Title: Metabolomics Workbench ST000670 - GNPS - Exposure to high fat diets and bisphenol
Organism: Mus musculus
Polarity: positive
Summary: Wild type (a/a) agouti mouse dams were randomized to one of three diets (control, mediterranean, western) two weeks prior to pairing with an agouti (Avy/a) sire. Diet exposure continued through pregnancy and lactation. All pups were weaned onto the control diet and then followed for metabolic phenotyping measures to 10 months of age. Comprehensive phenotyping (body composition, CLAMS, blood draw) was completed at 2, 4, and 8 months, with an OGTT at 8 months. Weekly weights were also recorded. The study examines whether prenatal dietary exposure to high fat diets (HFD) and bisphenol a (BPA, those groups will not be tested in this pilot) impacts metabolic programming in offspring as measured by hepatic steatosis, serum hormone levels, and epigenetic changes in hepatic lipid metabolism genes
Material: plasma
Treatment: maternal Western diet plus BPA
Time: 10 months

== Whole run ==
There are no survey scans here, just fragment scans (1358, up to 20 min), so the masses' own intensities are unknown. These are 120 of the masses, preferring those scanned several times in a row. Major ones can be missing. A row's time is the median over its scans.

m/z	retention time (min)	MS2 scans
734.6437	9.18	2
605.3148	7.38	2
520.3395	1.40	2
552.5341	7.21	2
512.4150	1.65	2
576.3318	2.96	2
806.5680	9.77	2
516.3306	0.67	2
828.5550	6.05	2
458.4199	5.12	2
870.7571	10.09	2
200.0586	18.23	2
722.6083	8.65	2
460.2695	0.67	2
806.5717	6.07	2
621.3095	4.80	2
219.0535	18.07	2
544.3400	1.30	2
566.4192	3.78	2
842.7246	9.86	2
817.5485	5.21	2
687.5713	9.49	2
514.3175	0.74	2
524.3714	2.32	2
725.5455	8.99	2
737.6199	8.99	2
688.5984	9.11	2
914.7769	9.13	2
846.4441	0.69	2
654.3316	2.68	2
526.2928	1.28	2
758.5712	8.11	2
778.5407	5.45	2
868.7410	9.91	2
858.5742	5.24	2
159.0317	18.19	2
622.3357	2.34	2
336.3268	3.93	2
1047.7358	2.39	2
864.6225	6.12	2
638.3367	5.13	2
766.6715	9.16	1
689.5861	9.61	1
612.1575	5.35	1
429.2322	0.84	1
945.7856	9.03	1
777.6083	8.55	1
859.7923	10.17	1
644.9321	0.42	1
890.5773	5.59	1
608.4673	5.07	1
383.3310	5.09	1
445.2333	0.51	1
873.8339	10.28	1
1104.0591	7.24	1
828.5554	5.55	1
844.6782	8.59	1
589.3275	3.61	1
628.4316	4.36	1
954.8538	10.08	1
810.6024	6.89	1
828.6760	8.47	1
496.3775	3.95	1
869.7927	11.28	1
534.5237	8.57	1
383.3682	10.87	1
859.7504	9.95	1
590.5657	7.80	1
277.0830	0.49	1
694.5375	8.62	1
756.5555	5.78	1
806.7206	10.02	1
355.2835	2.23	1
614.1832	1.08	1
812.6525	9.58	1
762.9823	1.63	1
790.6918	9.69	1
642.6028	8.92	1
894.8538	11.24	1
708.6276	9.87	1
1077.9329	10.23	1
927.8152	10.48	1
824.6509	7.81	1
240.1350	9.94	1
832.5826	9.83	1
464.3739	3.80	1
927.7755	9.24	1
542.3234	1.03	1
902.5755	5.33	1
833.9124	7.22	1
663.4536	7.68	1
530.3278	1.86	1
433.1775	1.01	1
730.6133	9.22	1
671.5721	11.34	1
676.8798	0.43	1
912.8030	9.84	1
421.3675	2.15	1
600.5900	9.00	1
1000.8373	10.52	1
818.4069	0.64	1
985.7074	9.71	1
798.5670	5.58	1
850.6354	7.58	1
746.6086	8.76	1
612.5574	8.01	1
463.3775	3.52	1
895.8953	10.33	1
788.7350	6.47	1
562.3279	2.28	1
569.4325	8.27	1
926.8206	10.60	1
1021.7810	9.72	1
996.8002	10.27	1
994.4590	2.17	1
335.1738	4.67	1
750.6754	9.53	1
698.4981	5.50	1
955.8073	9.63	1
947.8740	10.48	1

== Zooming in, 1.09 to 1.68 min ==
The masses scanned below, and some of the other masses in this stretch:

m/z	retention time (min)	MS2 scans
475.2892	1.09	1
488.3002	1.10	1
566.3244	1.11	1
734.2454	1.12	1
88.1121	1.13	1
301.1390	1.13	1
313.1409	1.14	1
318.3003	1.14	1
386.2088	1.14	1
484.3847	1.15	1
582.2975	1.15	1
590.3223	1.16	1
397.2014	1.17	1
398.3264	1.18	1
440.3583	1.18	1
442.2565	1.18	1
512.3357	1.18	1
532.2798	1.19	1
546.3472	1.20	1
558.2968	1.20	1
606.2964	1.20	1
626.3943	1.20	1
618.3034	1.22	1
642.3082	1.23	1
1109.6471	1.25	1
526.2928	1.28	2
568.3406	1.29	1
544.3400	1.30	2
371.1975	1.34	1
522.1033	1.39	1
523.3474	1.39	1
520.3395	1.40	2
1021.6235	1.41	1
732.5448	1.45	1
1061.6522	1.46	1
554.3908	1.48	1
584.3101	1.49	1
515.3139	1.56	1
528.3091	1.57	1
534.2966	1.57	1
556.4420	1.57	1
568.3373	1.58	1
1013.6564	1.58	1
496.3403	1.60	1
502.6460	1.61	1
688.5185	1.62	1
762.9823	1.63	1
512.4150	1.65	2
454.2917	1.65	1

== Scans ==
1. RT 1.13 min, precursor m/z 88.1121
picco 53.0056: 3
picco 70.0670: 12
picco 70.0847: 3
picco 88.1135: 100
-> The ion is C5H14N+.

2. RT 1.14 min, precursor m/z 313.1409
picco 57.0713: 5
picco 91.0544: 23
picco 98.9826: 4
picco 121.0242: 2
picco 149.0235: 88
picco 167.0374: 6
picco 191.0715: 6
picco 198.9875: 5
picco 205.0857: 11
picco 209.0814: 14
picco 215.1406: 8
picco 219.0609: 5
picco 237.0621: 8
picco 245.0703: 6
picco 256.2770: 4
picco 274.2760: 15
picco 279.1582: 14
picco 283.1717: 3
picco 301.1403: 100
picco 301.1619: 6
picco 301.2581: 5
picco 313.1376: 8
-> The ion is C19H21O4+. This scan alone may not settle the call. Estimated probability 0.93.
Peak formulas, by exact mass: 209.0814 = C11H13O4+ | 205.0857 = C12H13O3+ | 191.0715 = C11H11O3+ | 149.0235 = C8H5O3+ | 91.0544 = C7H7+ | 57.0713 = C4H9+

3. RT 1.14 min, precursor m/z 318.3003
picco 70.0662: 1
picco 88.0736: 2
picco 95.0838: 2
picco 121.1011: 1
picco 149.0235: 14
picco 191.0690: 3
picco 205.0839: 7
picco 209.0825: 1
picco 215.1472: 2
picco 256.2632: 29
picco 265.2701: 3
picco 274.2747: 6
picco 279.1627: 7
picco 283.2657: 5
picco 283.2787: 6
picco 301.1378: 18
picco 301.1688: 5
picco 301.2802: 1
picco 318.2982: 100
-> Best ion formula, uncertain: C18H40NO3+.

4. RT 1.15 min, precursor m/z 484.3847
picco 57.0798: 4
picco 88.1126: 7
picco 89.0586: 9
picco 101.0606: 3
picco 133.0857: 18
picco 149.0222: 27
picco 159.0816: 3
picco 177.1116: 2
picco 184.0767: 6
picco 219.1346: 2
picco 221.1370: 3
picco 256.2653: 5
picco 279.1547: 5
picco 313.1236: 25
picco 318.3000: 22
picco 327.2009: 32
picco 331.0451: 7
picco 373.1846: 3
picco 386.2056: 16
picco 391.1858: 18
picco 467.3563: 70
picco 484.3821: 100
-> Best ion formula, uncertain: C24H54NO8+. The call may need more than this one scan. Estimated probability 0.55.
Peak formulas, by exact mass: 484.3821 = precursor | 467.3563 = C24H51O8+ (NH3 lost) | 327.2009 = C14H31O8+ | 318.3000 = C18H40NO3+ | 256.2653 = C16H34NO+ | 221.1370 = C10H21O5+ | 159.0816 = C11H11O+ | 133.0857 = C6H13O3+ | 101.0606 = C5H9O2+ | 89.0586 = C4H9O2+

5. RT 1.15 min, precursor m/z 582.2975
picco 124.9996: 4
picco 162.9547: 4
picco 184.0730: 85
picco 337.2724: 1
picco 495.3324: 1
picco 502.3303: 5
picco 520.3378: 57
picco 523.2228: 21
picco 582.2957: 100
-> [M+K]+ of LPC 20:4, C28H50NO7P. Another ion of the same compound would help confirm this. Estimated probability 0.92.
Peak formulas, by exact mass: 582.2957 = precursor | 523.2228 = C25H41KO7P+ (C3H9N lost) | 502.3303 = C28H49KNO4+ (HPO3 lost) | 162.9547 = C2H5KO4P+

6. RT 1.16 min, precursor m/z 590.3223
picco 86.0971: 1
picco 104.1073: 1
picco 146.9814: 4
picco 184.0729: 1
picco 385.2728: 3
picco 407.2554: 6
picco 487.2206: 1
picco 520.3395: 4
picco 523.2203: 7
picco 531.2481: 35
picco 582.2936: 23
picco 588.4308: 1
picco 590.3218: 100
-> Tentatively the lipid LPC 22:6 (C30H50NO7P, [M+Na]+). Estimated probability 0.58.
Peak formulas, by exact mass: 590.3218 = precursor | 531.2481 = C27H41NaO7P+ (C3H9N lost) | 146.9814 = C2H5NaO4P+

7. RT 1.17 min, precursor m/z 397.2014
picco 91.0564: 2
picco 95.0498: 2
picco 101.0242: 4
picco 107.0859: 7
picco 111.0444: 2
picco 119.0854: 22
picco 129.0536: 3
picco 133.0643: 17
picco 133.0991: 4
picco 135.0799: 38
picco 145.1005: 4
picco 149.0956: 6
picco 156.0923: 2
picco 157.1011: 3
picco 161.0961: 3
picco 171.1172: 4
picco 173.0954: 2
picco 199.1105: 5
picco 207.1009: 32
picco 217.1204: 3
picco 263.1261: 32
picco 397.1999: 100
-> Best ion formula, uncertain: C24H29O5+. Estimated probability 0.58.
Ranked candidates for C24H30O6 [M+H-H2O]+: 10% Dimethyldibenzylidene sorbitol, Cc1ccc(C2OC3COC(c4ccc(C)c(C)c4)OC3C(C(O)CO)O2)cc1C | 3% Cc1cc(C)cc(C2OC3COC(c4cc(C)cc(C)c4)OC3C(C(O)CO)O2)c1 | 87% something else
Peak formulas, by exact mass: 397.1999 = precursor | 263.1261 = C15H19O4+ | 207.1009 = C12H15O3+ | 199.1105 = C14H15O+ | 173.0954 = C12H13O+ | 171.1172 = C13H15+ | 161.0961 = C11H13O+ | 157.1011 = C12H13+ | 149.0956 = C10H13O+ | 145.1005 = C11H13+ | 135.0799 = C9H11O+ | 133.0643 = C9H9O+ | 129.0536 = C6H9O3+ | 119.0854 = C9H11+ | 111.0444 = C6H7O2+ | 107.0859 = C8H11+ | 101.0242 = C4H5O3+ | 95.0498 = C6H7O+

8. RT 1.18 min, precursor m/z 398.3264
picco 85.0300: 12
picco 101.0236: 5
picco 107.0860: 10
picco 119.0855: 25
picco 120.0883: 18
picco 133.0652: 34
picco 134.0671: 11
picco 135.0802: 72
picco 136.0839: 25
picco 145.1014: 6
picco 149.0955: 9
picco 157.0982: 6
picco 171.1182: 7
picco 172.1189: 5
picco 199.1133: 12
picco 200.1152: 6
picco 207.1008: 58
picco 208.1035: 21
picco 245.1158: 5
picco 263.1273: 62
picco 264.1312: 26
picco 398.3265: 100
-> Best ion formula, uncertain: C23H44NO4+. Estimated probability 0.57.
Peak formulas, by exact mass: 398.3265 = precursor | 207.1008 = C12H15O3+ | 199.1133 = C14H15O+ | 171.1182 = C13H15+ | 149.0955 = C10H13O+ | 145.1014 = C11H13+ | 135.0802 = C9H11O+ | 133.0652 = C9H9O+ | 119.0855 = C9H11+ | 107.0860 = C8H11+ | 101.0236 = C4H5O3+ | 85.0300 = C4H5O2+

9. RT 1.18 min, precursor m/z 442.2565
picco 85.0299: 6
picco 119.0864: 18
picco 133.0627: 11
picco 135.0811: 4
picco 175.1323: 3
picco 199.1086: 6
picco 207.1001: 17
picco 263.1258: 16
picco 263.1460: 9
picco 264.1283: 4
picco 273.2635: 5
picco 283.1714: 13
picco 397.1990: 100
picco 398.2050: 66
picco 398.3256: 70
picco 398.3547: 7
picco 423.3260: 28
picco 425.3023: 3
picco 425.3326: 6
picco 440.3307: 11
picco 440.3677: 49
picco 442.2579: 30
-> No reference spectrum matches. No confident formula. Mass differences fit C2H7N to 397.1990. Fragments with one fitting formula: 119.0864 C9H11+, 85.0299 C4H5O2+.

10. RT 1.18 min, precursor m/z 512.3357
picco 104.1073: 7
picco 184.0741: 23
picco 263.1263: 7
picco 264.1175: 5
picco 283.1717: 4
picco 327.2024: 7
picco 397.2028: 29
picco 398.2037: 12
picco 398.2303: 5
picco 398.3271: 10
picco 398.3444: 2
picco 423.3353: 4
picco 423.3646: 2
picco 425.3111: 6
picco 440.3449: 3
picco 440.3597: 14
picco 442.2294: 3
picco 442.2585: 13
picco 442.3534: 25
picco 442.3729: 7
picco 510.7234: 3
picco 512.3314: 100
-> Best ion formula, uncertain: C24H51NO8P+. Estimated probability 0.53.
Peak formulas, by exact mass: 512.3314 = precursor | 442.2585 = C19H41NO8P+ (C5H10 lost) | 398.3271 = C23H44NO4+ | 398.2303 = C17H37NO7P+ | 397.2028 = C17H34O8P+ | 263.1263 = C15H19O4+ | 184.0741 = C5H15NO4P+ | 104.1073 = C5H14NO+

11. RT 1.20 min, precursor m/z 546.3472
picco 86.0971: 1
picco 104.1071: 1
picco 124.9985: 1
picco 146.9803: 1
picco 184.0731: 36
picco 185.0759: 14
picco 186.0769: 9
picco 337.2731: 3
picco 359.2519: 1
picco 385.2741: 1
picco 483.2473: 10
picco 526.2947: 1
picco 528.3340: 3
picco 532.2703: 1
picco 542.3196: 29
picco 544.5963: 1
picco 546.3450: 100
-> Best ion formula, uncertain: C28H51NO7P+. What was isolated is the M+2 isotope of that ion.

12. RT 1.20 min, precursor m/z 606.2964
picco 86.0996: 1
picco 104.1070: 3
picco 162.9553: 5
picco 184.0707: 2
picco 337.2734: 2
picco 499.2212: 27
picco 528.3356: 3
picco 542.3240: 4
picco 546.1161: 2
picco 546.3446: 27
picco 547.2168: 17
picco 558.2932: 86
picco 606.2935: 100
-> Comes out with scan 6, and the two masses fit one molecule, C30H50NO7P, as [M+Na]+ there and [M+K]+ here. That would make the ion C30H50KNO7P+.

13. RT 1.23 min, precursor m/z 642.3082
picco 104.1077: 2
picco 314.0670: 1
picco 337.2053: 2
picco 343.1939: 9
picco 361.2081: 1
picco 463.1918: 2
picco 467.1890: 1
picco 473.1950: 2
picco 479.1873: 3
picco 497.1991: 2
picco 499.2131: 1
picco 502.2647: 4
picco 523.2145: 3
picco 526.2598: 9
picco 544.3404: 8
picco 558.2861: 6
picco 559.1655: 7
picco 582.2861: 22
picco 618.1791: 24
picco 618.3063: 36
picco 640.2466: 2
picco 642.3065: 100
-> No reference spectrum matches. No confident formula. Mass differences fit C2H4O2 to 582.2861. Fragments with one fitting formula: 104.1077 C5H14NO+.

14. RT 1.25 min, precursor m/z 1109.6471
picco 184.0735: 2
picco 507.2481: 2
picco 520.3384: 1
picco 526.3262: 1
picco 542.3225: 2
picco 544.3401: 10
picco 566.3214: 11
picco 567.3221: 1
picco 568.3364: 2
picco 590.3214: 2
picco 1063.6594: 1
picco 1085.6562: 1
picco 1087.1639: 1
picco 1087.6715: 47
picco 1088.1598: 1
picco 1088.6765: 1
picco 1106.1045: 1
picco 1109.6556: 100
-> Best ion formula, uncertain: C56H100N2NaO14P2+. Another ion of the same compound would help confirm this.

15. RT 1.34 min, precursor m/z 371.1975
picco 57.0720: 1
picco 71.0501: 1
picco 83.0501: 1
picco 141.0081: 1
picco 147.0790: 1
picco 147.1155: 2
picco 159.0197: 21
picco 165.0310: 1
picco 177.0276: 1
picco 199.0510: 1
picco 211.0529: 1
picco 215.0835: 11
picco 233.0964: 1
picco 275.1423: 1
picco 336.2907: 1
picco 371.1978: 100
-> Reads as metal adduct ion. Estimated probability 0.51.

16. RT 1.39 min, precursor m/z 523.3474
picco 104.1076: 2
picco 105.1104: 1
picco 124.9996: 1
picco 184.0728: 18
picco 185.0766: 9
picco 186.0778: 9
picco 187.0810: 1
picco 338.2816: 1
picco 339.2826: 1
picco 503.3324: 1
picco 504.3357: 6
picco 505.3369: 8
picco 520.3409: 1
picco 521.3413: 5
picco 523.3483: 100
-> Tentatively the lipid LPC 17:2 (C25H48NO7P, [M+NH4]+). This scan alone may not settle the call. Estimated probability 0.61.
Peak formulas, by exact mass: 505.3369 = C25H50N2O6P+ (H2O lost) | 186.0778 = C8H12NO4+ | 184.0728 = C5H15NO4P+ | 104.1076 = C5H14NO+

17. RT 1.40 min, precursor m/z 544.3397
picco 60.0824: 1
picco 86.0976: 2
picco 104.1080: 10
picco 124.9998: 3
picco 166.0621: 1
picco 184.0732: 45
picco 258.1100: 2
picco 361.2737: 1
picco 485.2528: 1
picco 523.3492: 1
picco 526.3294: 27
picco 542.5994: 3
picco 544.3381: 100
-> Lipid: LPC 20:4 (C28H50NO7P, [M+H]+).
Peak formulas, by exact mass: 544.3381 = precursor | 526.3294 = C28H49NO6P+ (H2O lost) | 184.0732 = C5H15NO4P+ | 124.9998 = C2H6O4P+ | 104.1080 = C5H14NO+ | 86.0976 = C5H12N+

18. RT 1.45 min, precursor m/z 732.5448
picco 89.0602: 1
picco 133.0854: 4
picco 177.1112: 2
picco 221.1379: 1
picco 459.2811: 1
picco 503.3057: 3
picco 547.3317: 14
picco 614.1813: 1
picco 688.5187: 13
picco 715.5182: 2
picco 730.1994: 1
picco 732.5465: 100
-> Ion C36H78NO13+, likely [M+NH4]+ of C36H74O13; structure open. Estimated probability 0.76. Likely class: Organooxygen compounds. This scan alone may not settle the call.
Ranked candidates for C36H74O13 [M+NH4]+: 28% CCCCCCCCCCCCOCCOCCOCCOCCOCCOCCOCCOCCOCCOCCOCCOCCO | 3% CCCCCCCCCCC(C)OCCOCCOCCOCCOCCOCCOCCOCCOCCOCCOCCOCCO (in silico) | 69% something else
Peak formulas, by exact mass: 732.5465 = precursor | 715.5182 = C36H75O13+ (NH3 lost) | 547.3317 = C24H51O13+ | 503.3057 = C22H47O12+ | 459.2811 = C20H43O11+ | 221.1379 = C10H21O5+ | 177.1112 = C8H17O4+ | 133.0854 = C6H13O3+ | 89.0602 = C4H9O2+

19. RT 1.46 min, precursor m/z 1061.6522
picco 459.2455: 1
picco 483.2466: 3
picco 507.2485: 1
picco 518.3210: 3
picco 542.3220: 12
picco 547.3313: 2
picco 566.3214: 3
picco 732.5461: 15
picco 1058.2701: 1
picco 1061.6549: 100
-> Tentatively the lipid LPC 18:2 (C26H50NO7P, [2M+Na]+). Another ion of the same compound would help confirm this. Estimated probability 0.54.

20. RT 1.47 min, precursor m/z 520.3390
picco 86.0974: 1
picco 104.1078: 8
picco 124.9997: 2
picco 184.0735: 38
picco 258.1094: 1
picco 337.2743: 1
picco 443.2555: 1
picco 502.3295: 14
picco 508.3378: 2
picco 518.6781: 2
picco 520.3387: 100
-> Elutes with scan 19, and together they fit one molecule, C26H50NO7P, as [2M+Na]+ there and [M+H]+ here. Level 3: LPC 18:2 | C26H50NO7P | [M+H]+.
Peak formulas, by exact mass: 520.3387 = precursor | 502.3295 = C26H49NO6P+ (H2O lost) | 184.0735 = C5H15NO4P+ | 124.9997 = C2H6O4P+ | 104.1078 = C5H14NO+

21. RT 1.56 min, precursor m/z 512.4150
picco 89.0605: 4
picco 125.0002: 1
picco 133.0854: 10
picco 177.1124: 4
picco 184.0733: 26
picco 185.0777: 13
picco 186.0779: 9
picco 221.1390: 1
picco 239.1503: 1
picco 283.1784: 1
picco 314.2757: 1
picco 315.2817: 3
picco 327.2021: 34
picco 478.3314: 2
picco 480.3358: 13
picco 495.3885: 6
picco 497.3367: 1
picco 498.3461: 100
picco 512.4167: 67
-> Ion C26H58NO8+, likely [M+NH4]+ of C26H54O8; structure open.

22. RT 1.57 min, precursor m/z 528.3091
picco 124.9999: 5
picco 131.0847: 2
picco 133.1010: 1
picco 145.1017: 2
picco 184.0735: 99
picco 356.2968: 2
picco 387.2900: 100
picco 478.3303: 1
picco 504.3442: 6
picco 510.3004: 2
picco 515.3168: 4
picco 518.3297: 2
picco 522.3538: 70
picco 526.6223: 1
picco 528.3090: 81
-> Best ion formula, uncertain: C27H47NO7P+. Estimated probability 0.76.
Peak formulas, by exact mass: 528.3090 = precursor | 387.2900 = C25H39O3+ | 184.0735 = C5H15NO4P+ | 124.9999 = C2H6O4P+

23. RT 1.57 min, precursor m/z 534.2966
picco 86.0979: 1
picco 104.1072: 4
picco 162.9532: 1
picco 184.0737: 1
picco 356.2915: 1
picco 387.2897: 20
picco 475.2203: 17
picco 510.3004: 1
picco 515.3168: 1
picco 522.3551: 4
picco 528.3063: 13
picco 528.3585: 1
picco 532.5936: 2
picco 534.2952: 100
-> Ion C24H50KNO7P+, likely [M+K]+ of C24H50NO7P; structure open. This scan alone may not settle the call. Estimated probability 0.78.
Peak formulas, by exact mass: 534.2952 = precursor | 475.2203 = C21H41KO7P+ (C3H9N lost) | 104.1072 = C5H14NO+

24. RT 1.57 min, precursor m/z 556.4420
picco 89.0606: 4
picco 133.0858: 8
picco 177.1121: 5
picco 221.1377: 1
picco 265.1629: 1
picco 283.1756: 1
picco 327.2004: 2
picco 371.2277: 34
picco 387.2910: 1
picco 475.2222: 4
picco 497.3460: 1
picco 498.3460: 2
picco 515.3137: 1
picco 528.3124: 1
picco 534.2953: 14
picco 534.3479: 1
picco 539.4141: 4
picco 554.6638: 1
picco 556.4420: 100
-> [M+NH4]+ of C28H58O9; a weak lead is Octaethylene glycol monododecyl ether, CCCCCCCCCCCCOCCOCCOCCOCCOCCOCCOCCOCCO or something close to it. Estimated probability 0.58.
Peak formulas, by exact mass: 556.4420 = precursor | 539.4141 = C28H59O9+ (NH3 lost) | 371.2277 = C16H35O9+ | 327.2004 = C14H31O8+ | 283.1756 = C12H27O7+ | 177.1121 = C8H17O4+ | 133.0858 = C6H13O3+ | 89.0606 = C4H9O2+

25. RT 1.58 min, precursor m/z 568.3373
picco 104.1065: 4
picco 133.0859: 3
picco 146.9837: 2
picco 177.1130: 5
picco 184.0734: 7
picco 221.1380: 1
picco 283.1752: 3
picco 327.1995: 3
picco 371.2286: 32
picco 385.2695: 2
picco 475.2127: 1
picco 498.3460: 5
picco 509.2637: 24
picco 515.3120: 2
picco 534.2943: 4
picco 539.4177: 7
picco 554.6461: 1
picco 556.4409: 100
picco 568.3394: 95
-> Best ion formula, uncertain: C28H52NNaO7P+.

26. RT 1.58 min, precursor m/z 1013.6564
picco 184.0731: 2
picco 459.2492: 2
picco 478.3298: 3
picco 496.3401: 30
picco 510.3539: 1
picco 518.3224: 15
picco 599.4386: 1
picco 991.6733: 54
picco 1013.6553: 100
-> Elutes with scan 23, and the two masses fit one molecule, C24H50NO7P, as [M+K]+ there and [2M+Na]+ here. So this ion is probably C48H100N2NaO14P2+.

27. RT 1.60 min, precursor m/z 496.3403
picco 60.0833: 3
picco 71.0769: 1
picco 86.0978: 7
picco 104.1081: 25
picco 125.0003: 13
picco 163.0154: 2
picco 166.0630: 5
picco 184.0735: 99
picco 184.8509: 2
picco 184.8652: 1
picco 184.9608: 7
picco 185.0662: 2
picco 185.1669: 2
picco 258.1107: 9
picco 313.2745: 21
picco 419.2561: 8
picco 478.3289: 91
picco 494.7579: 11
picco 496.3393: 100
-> Elutes with scan 23, and the two masses fit one molecule, C24H50NO7P, as [M+K]+ there and [M+H]+ here. Level 3: LPC 16:0 | C24H50NO7P | [M+H]+.
Peak formulas, by exact mass: 496.3393 = precursor | 478.3289 = C24H49NO6P+ (H2O lost) | 419.2561 = C21H40O6P+ | 313.2745 = C19H37O3+ | 184.0735 = C5H15NO4P+ | 166.0630 = C5H13NO3P+ | 125.0003 = C2H6O4P+ | 104.1081 = C5H14NO+ | 86.0978 = C5H12N+

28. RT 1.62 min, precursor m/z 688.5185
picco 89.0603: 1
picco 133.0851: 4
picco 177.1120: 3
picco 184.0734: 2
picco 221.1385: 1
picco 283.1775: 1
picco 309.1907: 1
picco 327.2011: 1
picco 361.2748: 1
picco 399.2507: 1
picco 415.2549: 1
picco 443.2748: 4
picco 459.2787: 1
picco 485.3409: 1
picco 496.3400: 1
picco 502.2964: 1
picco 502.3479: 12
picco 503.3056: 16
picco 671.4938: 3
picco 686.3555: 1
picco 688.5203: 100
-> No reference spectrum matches. No confident formula. Mass differences fit NH3 to 671.4938. Fragments with one fitting formula: 89.0603 C4H9O2+.

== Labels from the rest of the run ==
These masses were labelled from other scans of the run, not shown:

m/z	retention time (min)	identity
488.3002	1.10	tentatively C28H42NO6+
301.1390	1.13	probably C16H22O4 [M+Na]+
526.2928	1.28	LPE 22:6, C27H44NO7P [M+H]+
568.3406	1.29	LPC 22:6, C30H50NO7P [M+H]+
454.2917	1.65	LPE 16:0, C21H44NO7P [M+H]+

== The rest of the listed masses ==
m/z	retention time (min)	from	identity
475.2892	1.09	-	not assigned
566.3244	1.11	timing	probably [M+Na]+ of the molecule that gives 582.2975 (likely LPC 20:4)
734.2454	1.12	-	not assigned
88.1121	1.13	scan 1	probably C5H14N+
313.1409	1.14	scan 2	probably C19H21O4+
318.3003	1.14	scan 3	tentatively C18H40NO3+
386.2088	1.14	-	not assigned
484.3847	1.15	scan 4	tentatively C24H54NO8+
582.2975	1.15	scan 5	likely LPC 20:4, C28H50NO7P [M+K]+
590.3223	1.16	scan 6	tentatively LPC 22:6, C30H50NO7P [M+Na]+
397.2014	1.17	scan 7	tentatively C24H29O5+
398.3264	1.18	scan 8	tentatively C23H44NO4+
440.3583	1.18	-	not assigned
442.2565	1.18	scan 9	not assigned
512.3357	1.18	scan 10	tentatively C24H51NO8P+
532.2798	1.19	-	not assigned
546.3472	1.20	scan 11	perhaps an isotope peak of C28H51NO7P+
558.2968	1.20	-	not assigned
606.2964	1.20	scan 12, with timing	probably [M+K]+ of the molecule that gives 590.3223 (tentatively LPC 22:6)
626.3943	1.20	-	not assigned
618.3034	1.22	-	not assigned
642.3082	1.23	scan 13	not assigned
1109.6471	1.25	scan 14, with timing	probably [2M+Na]+ of the molecule that gives 544.3400 (LPC 20:4)
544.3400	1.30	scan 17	LPC 20:4, C28H50NO7P [M+H]+
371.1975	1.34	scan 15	probably a metal adduct ion
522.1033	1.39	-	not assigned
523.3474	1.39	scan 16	tentatively LPC 17:2, C25H48NO7P [M+NH4]+
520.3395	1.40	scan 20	LPC 18:2, C26H50NO7P [M+H]+
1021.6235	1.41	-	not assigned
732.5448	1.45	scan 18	probably C36H74O13 [M+NH4]+
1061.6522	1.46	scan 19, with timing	probably [2M+Na]+ of the molecule that gives 520.3395 (LPC 18:2)
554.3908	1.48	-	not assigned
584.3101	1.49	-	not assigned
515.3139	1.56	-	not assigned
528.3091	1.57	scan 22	tentatively C27H47NO7P+
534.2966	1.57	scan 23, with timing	probably [M+K]+ of the molecule that gives 496.3403 (LPC 16:0)
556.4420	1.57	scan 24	tentatively Octaethylene glycol monododecyl ether or an isomer, C28H58O9 [M+NH4]+, usually a lab contaminant
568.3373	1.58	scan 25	tentatively C28H52NNaO7P+
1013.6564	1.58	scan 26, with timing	probably [2M+Na]+ of the molecule that gives 496.3403 (LPC 16:0)
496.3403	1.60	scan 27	LPC 16:0, C24H50NO7P [M+H]+
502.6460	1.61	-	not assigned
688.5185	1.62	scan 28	not assigned
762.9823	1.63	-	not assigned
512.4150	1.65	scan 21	probably C26H54O8 [M+NH4]+, in a PEG-type series, so probably a contaminant

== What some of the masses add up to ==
- At 1.15 min, 2 masses probably come from one molecule, likely LPC 20:4 (C28H50NO7P): 582.2975 [M+K]+ and 566.3244 [M+Na]+.
- At 1.16 min, 2 masses probably come from one molecule, tentatively LPC 22:6 (C30H50NO7P): 590.3223 [M+Na]+ and 606.2964 [M+K]+.
- At 1.30 min, 2 masses probably come from one molecule, LPC 20:4 (C28H50NO7P): 544.3400 [M+H]+ and 1109.6471 [2M+Na]+.
- At 1.40 min, 2 masses probably come from one molecule, LPC 18:2 (C26H50NO7P): 520.3395 [M+H]+ and 1061.6522 [2M+Na]+.
- At 1.60 min, 3 masses probably come from one molecule, LPC 16:0 (C24H50NO7P): 496.3403 [M+H]+, 534.2966 [M+K]+ and 1013.6564 [2M+Na]+.